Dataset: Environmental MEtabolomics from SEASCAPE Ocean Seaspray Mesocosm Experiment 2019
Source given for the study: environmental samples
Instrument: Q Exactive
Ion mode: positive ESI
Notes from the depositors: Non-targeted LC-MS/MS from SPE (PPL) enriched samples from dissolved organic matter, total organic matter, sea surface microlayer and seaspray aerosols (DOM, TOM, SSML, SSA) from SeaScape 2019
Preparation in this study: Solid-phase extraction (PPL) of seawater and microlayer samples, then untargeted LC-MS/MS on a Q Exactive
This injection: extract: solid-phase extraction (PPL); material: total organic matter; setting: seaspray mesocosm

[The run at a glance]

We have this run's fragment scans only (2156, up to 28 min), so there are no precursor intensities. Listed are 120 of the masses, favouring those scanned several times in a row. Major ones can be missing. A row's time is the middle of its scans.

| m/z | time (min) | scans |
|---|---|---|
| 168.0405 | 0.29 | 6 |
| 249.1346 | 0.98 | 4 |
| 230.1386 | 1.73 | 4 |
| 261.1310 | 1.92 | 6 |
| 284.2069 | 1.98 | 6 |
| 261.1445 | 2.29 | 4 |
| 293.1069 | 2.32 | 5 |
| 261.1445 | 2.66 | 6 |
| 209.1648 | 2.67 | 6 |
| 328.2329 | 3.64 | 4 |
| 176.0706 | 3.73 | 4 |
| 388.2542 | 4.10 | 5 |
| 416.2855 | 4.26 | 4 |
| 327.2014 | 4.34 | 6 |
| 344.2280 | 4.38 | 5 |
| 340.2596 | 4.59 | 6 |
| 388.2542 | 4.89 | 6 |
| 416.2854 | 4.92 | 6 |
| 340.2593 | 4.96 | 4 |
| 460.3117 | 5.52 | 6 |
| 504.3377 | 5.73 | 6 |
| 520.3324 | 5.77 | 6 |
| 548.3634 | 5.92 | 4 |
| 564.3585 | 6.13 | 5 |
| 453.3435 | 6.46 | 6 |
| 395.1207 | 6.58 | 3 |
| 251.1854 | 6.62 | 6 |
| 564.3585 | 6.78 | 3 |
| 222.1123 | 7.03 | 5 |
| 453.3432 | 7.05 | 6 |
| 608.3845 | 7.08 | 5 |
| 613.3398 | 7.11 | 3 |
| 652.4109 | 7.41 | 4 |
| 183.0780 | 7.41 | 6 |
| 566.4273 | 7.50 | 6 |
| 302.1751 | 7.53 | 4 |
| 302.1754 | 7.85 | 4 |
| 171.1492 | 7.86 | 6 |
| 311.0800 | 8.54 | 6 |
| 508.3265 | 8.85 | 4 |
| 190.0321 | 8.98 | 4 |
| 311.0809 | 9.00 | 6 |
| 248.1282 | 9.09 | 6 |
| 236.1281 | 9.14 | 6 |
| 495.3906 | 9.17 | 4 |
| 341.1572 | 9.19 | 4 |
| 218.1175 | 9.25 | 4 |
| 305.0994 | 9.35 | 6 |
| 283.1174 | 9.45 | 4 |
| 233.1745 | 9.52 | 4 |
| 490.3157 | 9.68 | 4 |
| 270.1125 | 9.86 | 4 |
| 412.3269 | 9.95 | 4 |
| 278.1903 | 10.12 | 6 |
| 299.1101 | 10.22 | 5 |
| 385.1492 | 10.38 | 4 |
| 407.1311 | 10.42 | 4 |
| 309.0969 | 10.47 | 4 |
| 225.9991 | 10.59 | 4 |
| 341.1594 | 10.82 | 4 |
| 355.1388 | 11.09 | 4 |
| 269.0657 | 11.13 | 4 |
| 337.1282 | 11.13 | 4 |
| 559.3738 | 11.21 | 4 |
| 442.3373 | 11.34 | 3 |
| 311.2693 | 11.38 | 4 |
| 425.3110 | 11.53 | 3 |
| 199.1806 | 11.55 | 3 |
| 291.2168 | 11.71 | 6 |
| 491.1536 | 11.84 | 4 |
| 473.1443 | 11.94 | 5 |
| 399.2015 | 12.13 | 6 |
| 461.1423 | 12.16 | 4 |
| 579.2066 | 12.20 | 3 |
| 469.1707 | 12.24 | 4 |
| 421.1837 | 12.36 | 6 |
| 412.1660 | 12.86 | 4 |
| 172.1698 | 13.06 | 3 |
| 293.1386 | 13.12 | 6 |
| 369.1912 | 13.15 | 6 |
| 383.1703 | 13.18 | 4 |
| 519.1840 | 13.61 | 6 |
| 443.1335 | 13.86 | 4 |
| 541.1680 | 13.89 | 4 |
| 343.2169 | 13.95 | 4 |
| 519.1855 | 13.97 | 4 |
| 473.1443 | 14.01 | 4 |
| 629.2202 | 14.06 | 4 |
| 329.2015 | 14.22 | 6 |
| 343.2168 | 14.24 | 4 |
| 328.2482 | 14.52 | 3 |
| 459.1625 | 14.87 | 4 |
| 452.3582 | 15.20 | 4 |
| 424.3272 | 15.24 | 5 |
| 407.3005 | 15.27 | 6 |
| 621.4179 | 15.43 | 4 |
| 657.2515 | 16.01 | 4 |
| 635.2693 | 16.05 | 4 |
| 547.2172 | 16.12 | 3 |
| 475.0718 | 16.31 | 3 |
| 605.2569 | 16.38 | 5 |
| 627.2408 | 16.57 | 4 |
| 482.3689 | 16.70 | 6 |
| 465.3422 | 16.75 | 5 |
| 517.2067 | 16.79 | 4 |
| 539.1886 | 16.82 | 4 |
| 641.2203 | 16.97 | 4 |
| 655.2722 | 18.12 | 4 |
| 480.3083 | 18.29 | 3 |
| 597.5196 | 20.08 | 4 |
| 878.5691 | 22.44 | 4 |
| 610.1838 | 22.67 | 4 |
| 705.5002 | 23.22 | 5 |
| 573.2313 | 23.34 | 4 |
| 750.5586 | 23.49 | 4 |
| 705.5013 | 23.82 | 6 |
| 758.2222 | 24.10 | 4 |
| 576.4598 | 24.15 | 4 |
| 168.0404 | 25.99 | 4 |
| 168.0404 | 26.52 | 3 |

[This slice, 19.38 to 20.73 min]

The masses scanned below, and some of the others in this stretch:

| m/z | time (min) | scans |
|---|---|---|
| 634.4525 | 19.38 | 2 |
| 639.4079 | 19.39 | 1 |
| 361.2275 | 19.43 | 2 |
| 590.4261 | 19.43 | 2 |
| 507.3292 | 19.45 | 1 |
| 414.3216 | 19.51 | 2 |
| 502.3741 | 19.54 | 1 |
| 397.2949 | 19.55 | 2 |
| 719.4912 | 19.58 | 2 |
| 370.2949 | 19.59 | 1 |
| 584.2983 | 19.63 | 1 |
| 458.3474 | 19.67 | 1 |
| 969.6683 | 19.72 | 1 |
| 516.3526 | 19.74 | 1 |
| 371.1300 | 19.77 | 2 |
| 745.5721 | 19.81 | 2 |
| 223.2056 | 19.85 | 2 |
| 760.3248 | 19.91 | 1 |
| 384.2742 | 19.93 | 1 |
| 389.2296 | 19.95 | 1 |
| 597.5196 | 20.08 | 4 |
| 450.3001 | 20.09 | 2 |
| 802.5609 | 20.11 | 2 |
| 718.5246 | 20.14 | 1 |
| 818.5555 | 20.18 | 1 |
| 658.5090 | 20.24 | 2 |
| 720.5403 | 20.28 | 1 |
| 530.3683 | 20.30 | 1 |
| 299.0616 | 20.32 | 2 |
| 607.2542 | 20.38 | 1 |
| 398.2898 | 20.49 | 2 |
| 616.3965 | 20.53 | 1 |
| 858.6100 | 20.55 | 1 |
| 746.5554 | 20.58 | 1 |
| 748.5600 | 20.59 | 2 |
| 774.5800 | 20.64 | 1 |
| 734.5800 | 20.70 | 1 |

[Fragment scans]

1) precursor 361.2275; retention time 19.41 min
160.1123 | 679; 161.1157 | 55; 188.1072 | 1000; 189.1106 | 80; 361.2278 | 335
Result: Likely formula C24H28N2O ([M+H]+, ion C24H29N2O+). Confidence 0.96.
Possible structures for C24H28N2O [M+H]+ (probability):
  CN1C(=CC2C(=O)C(C)(C)c3ccccc3N2C)C(C)(C)c2ccccc21 26%
  CN1C2=CC3(OC2C(C)(C)c2ccccc21)N(C)c1ccccc1C3(C)C 11%
  CN(C)c1ccc(C=C2CCCC(=Cc3ccc(N(C)C)cc3)C2=O)cc1 5%
  something else 58%
Annotated peaks:
  160.1123: C11H14N+
  188.1072: C12H14NO+ loss of C12H15N
  361.2278: C24H29N2O+ (precursor)

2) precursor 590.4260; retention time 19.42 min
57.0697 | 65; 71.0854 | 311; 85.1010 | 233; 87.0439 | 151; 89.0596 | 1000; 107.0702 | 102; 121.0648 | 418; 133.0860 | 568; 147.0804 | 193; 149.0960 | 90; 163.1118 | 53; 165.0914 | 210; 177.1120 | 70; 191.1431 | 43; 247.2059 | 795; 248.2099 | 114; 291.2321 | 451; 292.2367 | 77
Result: [M+NH4]+ of C31H56O9; a weak lead is CCCCCCCCCc1ccc(OCCOCCOCCOCCOCCOCCOCCOCCO)cc1 or something close to it. Confidence 0.52. Class: Phenol ethers.
Possible structures for C31H56O9 [M+NH4]+ (probability):
  CCCCCCCCCc1ccc(OCCOCCOCCOCCOCCOCCOCCOCCO)cc1 30%
  CCCCCCC(C)(C)c1ccc(OCCOCCOCCOCCOCCOCCOCCOCCO)cc1 20%
  something else 50%
Annotated peaks:
  57.0697: C4H9+
  71.0854: C5H11+
  85.1010: C6H13+
  87.0439: C4H7O2+
  107.0702: C4H11O3+
  121.0648: C8H9O+
  147.0804: C10H11O+
  149.0960: C10H13O+
  163.1118: C11H15O+
  165.0914: C10H13O2+
  191.1431: C13H19O+
  247.2059: C17H27O+
  291.2321: C19H31O2+

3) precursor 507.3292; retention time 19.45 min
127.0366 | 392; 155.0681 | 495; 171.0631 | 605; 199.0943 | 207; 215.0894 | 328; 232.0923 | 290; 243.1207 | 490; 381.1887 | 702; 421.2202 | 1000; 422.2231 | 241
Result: Likely formula C27H48O7 ([M+Na]+, ion C27H48NaO7+). Confidence 0.81.
Possible structures for C27H48O7 [M+Na]+ (probability):
  CCCCCCC(C)(C)c1ccc(OCCOCCOCCOCCOCCOCCO)cc1 19%
  CCC(C)(CC(C)(C)C)c1ccc(OCCOCCOCCOCCOCCOCCO)cc1 (in silico) 4%
  CCCCCC(C)(CC)c1ccc(OCCOCCOCCOCCOCCOCCO)cc1 3%
  CCC(C)(C)CC(C)(C)c1ccc(OCCOCCOCCOCCOCCOCCO)cc1 (in silico) 3%
  something else 71%
Annotated peaks:
  127.0366: C4H8NaO3+
  155.0681: C6H12NaO3+
  171.0631: C6H12NaO4+
  199.0943: C8H16NaO4+
  215.0894: C8H16NaO5+
  243.1207: C10H20NaO5+
  381.1887: C18H30NaO7+ loss of C9H18
  421.2202: C21H34NaO7+ loss of C6H14

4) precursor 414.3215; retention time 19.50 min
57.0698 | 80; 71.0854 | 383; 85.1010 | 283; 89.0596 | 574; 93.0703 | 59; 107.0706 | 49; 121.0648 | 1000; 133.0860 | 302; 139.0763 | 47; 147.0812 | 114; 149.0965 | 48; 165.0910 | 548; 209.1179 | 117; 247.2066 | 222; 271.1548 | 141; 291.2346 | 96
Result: [M+NH4]+ of C23H40O5; a weak lead is nonoxynol 4, CCCCCCCCCc1ccc(OCCOCCOCCOCCO)cc1 or something close to it. Confidence 0.51.
Annotated peaks:
  57.0698: C4H9+
  71.0854: C5H11+
  85.1010: C6H13+
  93.0703: C7H9+
  107.0706: C4H11O3+
  121.0648: C8H9O+
  147.0812: C10H11O+
  149.0965: C10H13O+
  165.0910: C10H13O2+
  209.1179: C12H17O3+
  271.1548: C14H23O5+ loss of C9H21N

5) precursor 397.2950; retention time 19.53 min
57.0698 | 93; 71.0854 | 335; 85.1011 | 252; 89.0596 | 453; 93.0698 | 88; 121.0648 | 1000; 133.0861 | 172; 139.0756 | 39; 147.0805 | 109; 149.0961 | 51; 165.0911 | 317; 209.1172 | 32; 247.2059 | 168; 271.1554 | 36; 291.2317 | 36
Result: Comes out with scan 4, and together they fit one molecule, C23H40O5, as [M+NH4]+ there and [M+H]+ here. That would make the ion C23H41O5+.
Possible structures for C23H40O5 [M+H]+ (probability):
  CCCCCCC(C)(C)c1ccc(OCCOCCOCCOCCO)cc1 17%
  nonoxynol 4, CCCCCCCCCc1ccc(OCCOCCOCCOCCO)cc1 15%
  something else 68%
Annotated peaks:
  57.0698: C4H9+
  71.0854: C5H11+
  85.1011: C6H13+
  93.0698: C7H9+
  121.0648: C8H9O+
  147.0805: C10H11O+
  149.0961: C10H13O+
  165.0911: C10H13O2+
  247.2059: C17H27O+ loss of C6H14O4

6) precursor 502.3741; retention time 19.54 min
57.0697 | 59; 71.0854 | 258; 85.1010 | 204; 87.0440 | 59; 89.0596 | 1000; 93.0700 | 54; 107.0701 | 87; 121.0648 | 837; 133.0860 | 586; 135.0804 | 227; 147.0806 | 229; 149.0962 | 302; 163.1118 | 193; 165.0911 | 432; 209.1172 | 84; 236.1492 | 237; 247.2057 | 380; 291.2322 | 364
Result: The ion is C27H52NO7+. Confidence 1.00. Class: Benzene and substituted derivatives.
Annotated peaks:
  57.0697: C4H9+
  71.0854: C5H11+
  85.1010: C6H13+
  87.0440: C4H7O2+
  93.0700: C7H9+
  107.0701: C4H11O3+
  121.0648: C8H9O+
  135.0804: C9H11O+
  147.0806: C10H11O+
  149.0962: C10H13O+
  163.1118: C11H15O+
  165.0911: C10H13O2+
  209.1172: C12H17O3+
  236.1492: C10H22NO5+
  247.2057: C17H27O+

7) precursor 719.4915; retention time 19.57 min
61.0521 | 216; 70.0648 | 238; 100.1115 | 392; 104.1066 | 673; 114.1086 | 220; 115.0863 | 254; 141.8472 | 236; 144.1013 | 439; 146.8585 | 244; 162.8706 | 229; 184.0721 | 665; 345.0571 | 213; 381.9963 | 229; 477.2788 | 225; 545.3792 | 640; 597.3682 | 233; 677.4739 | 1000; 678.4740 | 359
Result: Fragments with one fitting formula: 115.0863 C5H11N2O+, 104.1066 C5H14NO+, 70.0648 C4H8N+. Possible markers: 104.1066 (choline), 70.0648 (proline immonium).

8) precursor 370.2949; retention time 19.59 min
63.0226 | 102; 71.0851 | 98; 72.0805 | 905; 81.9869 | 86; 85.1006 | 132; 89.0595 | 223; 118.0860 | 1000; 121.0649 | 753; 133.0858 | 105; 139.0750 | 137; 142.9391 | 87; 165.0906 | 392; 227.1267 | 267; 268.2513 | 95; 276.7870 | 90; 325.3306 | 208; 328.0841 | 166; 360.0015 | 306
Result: The ion is C21H40NO4+. Confidence 0.98.
Annotated peaks:
  63.0226: C5H3+
  71.0851: C5H11+
  72.0805: C4H10N+
  85.1006: C6H13+
  118.0860: C5H12NO2+
  121.0649: C8H9O+
  139.0750: C8H11O2+
  165.0906: C10H13O2+
  227.1267: C12H19O4+ loss of C9H21N

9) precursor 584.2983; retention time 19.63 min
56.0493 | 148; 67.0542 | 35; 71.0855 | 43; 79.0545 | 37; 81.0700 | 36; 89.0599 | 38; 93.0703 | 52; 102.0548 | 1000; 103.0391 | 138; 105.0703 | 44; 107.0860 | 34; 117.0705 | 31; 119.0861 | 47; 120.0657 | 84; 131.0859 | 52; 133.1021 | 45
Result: Candidate ion formulas, none certain: C29H47NO9P+ 0.76. The first would be C29H46NO9P as [M+H]+. Under C29H47NO9P+: fragments: 131.0859 C10H11+, 120.0657 C4H10NO3+, 119.0861 C9H11+, 105.0703 C8H9+, 103.0391 C4H7O3+, 102.0548 C4H8NO2+, 93.0703 C7H9+, 71.0855 C5H11+, 56.0493 C3H6N+.

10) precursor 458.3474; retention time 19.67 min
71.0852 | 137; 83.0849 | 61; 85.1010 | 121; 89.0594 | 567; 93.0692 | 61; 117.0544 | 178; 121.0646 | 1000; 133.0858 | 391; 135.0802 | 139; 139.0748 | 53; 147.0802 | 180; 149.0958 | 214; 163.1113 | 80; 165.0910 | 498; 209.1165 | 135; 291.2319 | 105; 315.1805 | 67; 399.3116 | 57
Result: Likely formula C25H44O6 ([M+NH4]+, ion C25H48NO6+). Confidence 0.95.
Possible structures for C25H44O6 [M+NH4]+ (probability):
  CCCCCCC(C)(C)c1ccc(OCCOCCOCCOCCOCCO)cc1 28%
  CCCCCCCCCc1ccc(OCCOCCOCCOCCOCCO)cc1 14%
  something else 58%
Annotated peaks:
  71.0852: C5H11+
  83.0849: C6H11+
  85.1010: C6H13+
  93.0692: C7H9+
  117.0544: C5H9O3+
  121.0646: C8H9O+
  135.0802: C9H11O+
  139.0748: C8H11O2+
  147.0802: C10H11O+
  149.0958: C10H13O+
  163.1113: C11H15O+
  165.0910: C10H13O2+
  209.1165: C12H17O3+
  315.1805: C16H27O6+ loss of C9H21N

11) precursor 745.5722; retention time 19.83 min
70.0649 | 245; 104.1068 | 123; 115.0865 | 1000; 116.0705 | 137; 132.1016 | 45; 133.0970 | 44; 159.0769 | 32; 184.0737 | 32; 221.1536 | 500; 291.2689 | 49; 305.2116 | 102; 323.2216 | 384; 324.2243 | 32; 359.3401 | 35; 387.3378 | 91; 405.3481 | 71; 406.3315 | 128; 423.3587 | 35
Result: Fragments with one fitting formula: 116.0705 C5H10NO2+, 115.0865 C5H11N2O+, 104.1068 C5H14NO+, 70.0649 C4H8N+. Possible markers: 70.0649 (proline immonium). Candidate ion formulas, none certain: C44H77N2O7+ 0.44.

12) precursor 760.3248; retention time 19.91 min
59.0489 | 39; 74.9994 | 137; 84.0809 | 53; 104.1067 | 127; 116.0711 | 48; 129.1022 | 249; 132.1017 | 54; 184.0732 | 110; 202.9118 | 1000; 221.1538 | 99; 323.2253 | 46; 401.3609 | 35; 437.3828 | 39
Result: Fragments with one fitting formula: 132.1017 C6H14NO2+, 129.1022 C6H13N2O+, 104.1067 C5H14NO+, 84.0809 C5H10N+.

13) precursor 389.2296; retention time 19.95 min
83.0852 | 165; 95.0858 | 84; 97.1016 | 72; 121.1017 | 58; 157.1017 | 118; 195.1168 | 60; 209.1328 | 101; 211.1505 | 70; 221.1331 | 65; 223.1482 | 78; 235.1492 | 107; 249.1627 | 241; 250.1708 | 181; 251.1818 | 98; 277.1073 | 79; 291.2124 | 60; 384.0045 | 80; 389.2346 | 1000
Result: Best ion formula, uncertain: C21H34NaO5+. This scan alone may not settle the call. Confidence 0.72.
Annotated peaks:
  83.0852: C6H11+
  95.0858: C7H11+
  97.1016: C7H13+
  121.1017: C9H13+
  157.1017: C12H13+
  195.1168: C15H15+
  209.1328: C16H17+
  249.1627: C19H21+
  250.1708: C19H22+•

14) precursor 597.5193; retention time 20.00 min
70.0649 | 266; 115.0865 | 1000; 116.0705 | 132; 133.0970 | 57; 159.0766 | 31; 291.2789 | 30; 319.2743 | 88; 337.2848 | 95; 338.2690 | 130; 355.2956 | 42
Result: Likely formula C35H68N2O5 ([M+H]+, ion C35H69N2O5+). Confidence 1.00. Class: Carboxylic acids and derivatives.
Possible structures for C35H68N2O5 [M+H]+ (probability):
  CCCCCCCCCCCCC(CC(=O)NC(CCCN)C(=O)O)OC(=O)CCCCCCCCCCCC(C)C (in silico) 10%
  CC(C)CCCCCCCCCCCC(=O)OC(CCCCCCCCCC(C)C)CC(=O)NC(CCCN)C(=O)O (in silico) 5%
  CCCCCCCCCCCCCCC(=O)OC(CCCCCCC)CCCCCCC(=O)NC(CCCN)C(=O)O 3%
  5-amino-2-(9-undecanoyloxynonadecanoylamino)pentanoic acid, CCCCCCCCCCC(=O)OC(CCCCCCCCCC)CCCCCCCC(=O)NC(CCCN)C(=O)O 3%
  something else 79%
Annotated peaks:
  70.0649: C4H8N+
  115.0865: C5H11N2O+
  116.0705: C5H10NO2+
  133.0970: C5H13N2O2+
  319.2743: C20H35N2O+
  337.2848: C20H37N2O2+
  338.2690: C20H36NO3+
  355.2956: C20H39N2O3+

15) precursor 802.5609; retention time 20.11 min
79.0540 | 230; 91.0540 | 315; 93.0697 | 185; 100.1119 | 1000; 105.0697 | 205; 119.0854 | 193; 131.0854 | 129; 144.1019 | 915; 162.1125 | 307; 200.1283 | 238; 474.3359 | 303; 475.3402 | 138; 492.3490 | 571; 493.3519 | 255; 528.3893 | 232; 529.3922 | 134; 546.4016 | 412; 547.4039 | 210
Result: [M+H]+ of DGTS 40:11, C50H75NO7 (rule-based lipid annotation). Sum composition; the individual chains are not resolved.
Annotated peaks:
  79.0540: C6H7+
  91.0540: C7H7+
  93.0697: C7H9+
  100.1119: C6H14N+
  105.0697: C8H9+
  119.0854: C9H11+
  131.0854: C10H11+
  144.1019: C7H14NO2+
  162.1125: C7H16NO3+
  200.1283: C10H18NO3+
  474.3359: C32H44NO2+
  528.3893: C29H54NO7+
  529.3922: C36H51NO2+•

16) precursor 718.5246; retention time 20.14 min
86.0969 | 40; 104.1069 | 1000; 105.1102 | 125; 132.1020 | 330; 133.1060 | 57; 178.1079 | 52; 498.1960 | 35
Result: Best ion formula, uncertain: C42H72NO8+.
Annotated peaks:
  86.0969: C5H12N+
  104.1069: C5H14NO+
  132.1020: C6H14NO2+
  178.1079: C7H16NO4+

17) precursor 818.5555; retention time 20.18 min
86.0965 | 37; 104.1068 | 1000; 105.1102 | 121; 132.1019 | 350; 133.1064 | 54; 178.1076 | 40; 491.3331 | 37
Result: Fragments with one fitting formula: 132.1019 C6H14NO2+, 104.1068 C5H14NO+. Possible markers: 104.1068 (choline).

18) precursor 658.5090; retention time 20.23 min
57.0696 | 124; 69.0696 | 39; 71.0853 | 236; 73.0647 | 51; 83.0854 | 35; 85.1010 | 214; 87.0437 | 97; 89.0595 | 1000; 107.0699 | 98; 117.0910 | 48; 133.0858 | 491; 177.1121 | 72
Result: [M+NH4]+ of C33H68O11; a weak lead is C13-Alcohol-10-ethoxylate, CCCCCCCCCCCCCOCCOCCOCCOCCOCCOCCOCCOCCOCCOCCO or something close to it. Confidence 0.52.
Possible structures for C33H68O11 [M+NH4]+ (probability):
  C13-Alcohol-10-ethoxylate, CCCCCCCCCCCCCOCCOCCOCCOCCOCCOCCOCCOCCOCCOCCO 38%
  CC(C)CCCCCCCCCCOCCOCCOCCOCCOCCOCCOCCOCCOCCOCCO 4%
  something else 58%
Annotated peaks:
  57.0696: C4H9+
  71.0853: C5H11+
  73.0647: C4H9O+
  85.1010: C6H13+
  87.0437: C4H7O2+
  89.0595: C4H9O2+
  107.0699: C4H11O3+
  117.0910: C6H13O2+
  133.0858: C6H13O3+
  177.1121: C8H17O4+

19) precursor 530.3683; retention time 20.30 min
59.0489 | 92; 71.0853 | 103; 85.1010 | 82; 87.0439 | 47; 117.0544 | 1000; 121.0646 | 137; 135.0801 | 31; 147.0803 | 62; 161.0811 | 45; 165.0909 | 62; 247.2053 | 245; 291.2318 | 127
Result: [M+NH4]+ of C28H48O8; a weak lead is CCCCCCCCCc1ccc(OCCOCCOCCOCCOCCOCC(=O)OC)cc1 or something close to it. Confidence 0.51.
Possible structures for C28H48O8 [M+NH4]+ (probability):
  CCCCCCCCCc1ccc(OCCOCCOCCOCCOCCOCC(=O)OC)cc1 27%
  CCCCCCC(C)(C)c1ccc(OCCOCCOCCOCCOCCOCC(=O)OC)cc1 (in silico) 9%
  something else 64%
Annotated peaks:
  59.0489: C3H7O+
  71.0853: C5H11+
  85.1010: C6H13+
  87.0439: C4H7O2+
  117.0544: C5H9O3+
  121.0646: C8H9O+
  147.0803: C10H11O+
  161.0811: C7H13O4+
  165.0909: C10H13O2+
  247.2053: C17H27O+
  291.2318: C19H31O2+

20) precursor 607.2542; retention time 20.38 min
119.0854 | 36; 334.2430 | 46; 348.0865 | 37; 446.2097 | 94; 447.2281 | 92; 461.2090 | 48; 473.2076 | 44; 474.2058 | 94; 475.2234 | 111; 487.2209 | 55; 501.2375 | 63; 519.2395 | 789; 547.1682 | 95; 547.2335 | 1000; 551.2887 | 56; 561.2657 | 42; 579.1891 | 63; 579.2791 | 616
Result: Best ion formula, uncertain: C35H35N4O6+. This scan alone may not settle the call. Confidence 0.69.
Annotated peaks:
  447.2281: C27H31N2O4+ loss of C8H4N2O2
  473.2076: C28H29N2O5+ loss of C7H6N2O
  474.2058: C32H28NO3+ loss of C3H7N3O3
  475.2234: C28H31N2O5+ loss of C7H4N2O
  519.2395: C32H31N4O3+ loss of C3H4O3
  547.2335: C33H31N4O4+ loss of C2H4O2

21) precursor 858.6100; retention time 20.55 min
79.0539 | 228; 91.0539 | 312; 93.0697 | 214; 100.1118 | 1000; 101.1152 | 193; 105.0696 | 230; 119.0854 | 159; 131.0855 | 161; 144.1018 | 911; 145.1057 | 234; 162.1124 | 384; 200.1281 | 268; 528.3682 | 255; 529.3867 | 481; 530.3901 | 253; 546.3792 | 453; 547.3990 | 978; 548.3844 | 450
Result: Fragments with one fitting formula: 162.1124 C7H16NO3+, 144.1018 C7H14NO2+, 131.0855 C10H11+, 119.0854 C9H11+, 105.0696 C8H9+, 100.1118 C6H14N+, 93.0697 C7H9+, 91.0539 C7H7+, 79.0539 C6H7+. Possible markers: 91.0539 (benzyl or tropylium).

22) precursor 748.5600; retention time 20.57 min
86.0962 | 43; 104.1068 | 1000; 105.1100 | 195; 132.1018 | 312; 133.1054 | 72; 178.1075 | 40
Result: Fragments with one fitting formula: 132.1018 C6H14NO2+, 104.1068 C5H14NO+. Possible markers: 104.1068 (choline).

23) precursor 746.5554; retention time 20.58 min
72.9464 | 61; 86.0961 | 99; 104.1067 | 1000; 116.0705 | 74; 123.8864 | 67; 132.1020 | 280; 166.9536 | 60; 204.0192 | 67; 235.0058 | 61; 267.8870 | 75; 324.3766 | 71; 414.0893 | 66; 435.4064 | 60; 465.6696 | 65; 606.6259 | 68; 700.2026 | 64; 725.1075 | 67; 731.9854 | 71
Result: Likely formula C44H75NO8 ([M+H]+, ion C44H76NO8+). Confidence 0.91. Class: Glycerolipids. This scan alone may not settle the call.
Annotated peaks:
  86.0961: C5H12N+
  104.1067: C5H14NO+
  116.0705: C5H10NO2+
  132.1020: C6H14NO2+

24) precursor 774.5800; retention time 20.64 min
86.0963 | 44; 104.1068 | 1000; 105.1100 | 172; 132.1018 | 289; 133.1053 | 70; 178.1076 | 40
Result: Best ion formula, uncertain: C46H78NO8+. The selected precursor is its M+2 isotope peak. Confidence 0.52.

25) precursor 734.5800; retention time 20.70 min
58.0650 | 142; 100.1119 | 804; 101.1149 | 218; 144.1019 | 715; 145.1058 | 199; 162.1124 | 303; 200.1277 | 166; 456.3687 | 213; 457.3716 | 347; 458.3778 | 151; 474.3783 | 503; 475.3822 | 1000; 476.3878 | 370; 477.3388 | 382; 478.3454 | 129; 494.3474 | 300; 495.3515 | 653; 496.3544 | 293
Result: Fragments with one fitting formula: 162.1124 C7H16NO3+, 144.1019 C7H14NO2+, 100.1119 C6H14N+, 58.0650 C3H8N+.

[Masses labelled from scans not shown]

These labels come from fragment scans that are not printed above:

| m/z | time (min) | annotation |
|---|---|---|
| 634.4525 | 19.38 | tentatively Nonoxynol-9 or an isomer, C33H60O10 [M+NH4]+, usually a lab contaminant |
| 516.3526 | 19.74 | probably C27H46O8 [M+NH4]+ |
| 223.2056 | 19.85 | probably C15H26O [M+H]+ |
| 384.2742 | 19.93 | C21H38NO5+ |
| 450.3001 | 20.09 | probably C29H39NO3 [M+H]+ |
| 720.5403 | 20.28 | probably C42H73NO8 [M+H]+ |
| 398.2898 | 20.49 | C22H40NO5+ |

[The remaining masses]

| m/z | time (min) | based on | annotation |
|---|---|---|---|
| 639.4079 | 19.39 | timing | probably [M+Na]+ of the molecule that gives 634.4525 (tentatively Nonoxynol-9 or an isomer), usually a lab contaminant |
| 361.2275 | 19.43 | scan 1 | probably C24H28N2O [M+H]+ |
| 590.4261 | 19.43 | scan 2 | tentatively CCCCCCCCCc1ccc(OCCOCCOCCOCCOCCOCCOCCOCCO)cc1 or an isomer, C31H56O9 [M+NH4]+, usually a lab contaminant |
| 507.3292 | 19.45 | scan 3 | probably C27H48O7 [M+Na]+ |
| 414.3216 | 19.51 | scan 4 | tentatively nonoxynol 4 or an isomer, C23H40O5 [M+NH4]+, usually a lab contaminant |
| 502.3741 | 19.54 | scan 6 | C27H52NO7+ |
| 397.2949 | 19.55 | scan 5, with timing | probably [M+H]+ of the molecule that gives 414.3216 (tentatively nonoxynol 4 or an isomer), usually a lab contaminant |
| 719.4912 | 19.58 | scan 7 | unassigned |
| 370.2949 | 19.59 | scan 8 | C21H40NO4+ |
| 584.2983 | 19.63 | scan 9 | unassigned |
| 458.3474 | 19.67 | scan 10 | probably C25H44O6 [M+NH4]+ |
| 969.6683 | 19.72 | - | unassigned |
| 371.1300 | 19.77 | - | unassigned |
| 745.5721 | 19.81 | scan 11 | unassigned |
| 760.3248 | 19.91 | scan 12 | unassigned |
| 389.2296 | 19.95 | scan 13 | tentatively C21H34NaO5+ |
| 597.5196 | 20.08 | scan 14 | probably C35H68N2O5 [M+H]+ |
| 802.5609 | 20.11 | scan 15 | DGTS 40:11, C50H75NO7 [M+H]+ |
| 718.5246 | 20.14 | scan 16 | tentatively C42H72NO8+ |
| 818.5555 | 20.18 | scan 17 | unassigned |
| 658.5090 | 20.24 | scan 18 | tentatively C13-Alcohol-10-ethoxylate or an isomer, C33H68O11 [M+NH4]+, usually a lab contaminant |
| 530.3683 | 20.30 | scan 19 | tentatively CCCCCCCCCc1ccc(OCCOCCOCCOCCOCCOCC(=O)OC)cc1 or an isomer, C28H48O8 [M+NH4]+, usually a lab contaminant |
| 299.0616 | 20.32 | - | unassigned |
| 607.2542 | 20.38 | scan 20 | tentatively C35H35N4O6+ |
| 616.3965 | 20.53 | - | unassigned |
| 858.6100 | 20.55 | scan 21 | unassigned |
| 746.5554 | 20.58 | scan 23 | probably C44H75NO8 [M+H]+ |
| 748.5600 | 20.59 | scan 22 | unassigned |
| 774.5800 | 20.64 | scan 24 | perhaps an isotope peak of C46H78NO8+ |
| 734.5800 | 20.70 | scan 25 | unassigned |

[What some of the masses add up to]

- At 19.38 min, 2 masses probably come from one molecule, tentatively Nonoxynol-9 or an isomer (C33H60O10), usually a lab contaminant: 634.4525 [M+NH4]+ and 639.4079 [M+Na]+.
- At 19.51 min, 2 masses probably come from one molecule, tentatively nonoxynol 4 or an isomer (C23H40O5), usually a lab contaminant: 414.3216 [M+NH4]+ and 397.2949 [M+H]+.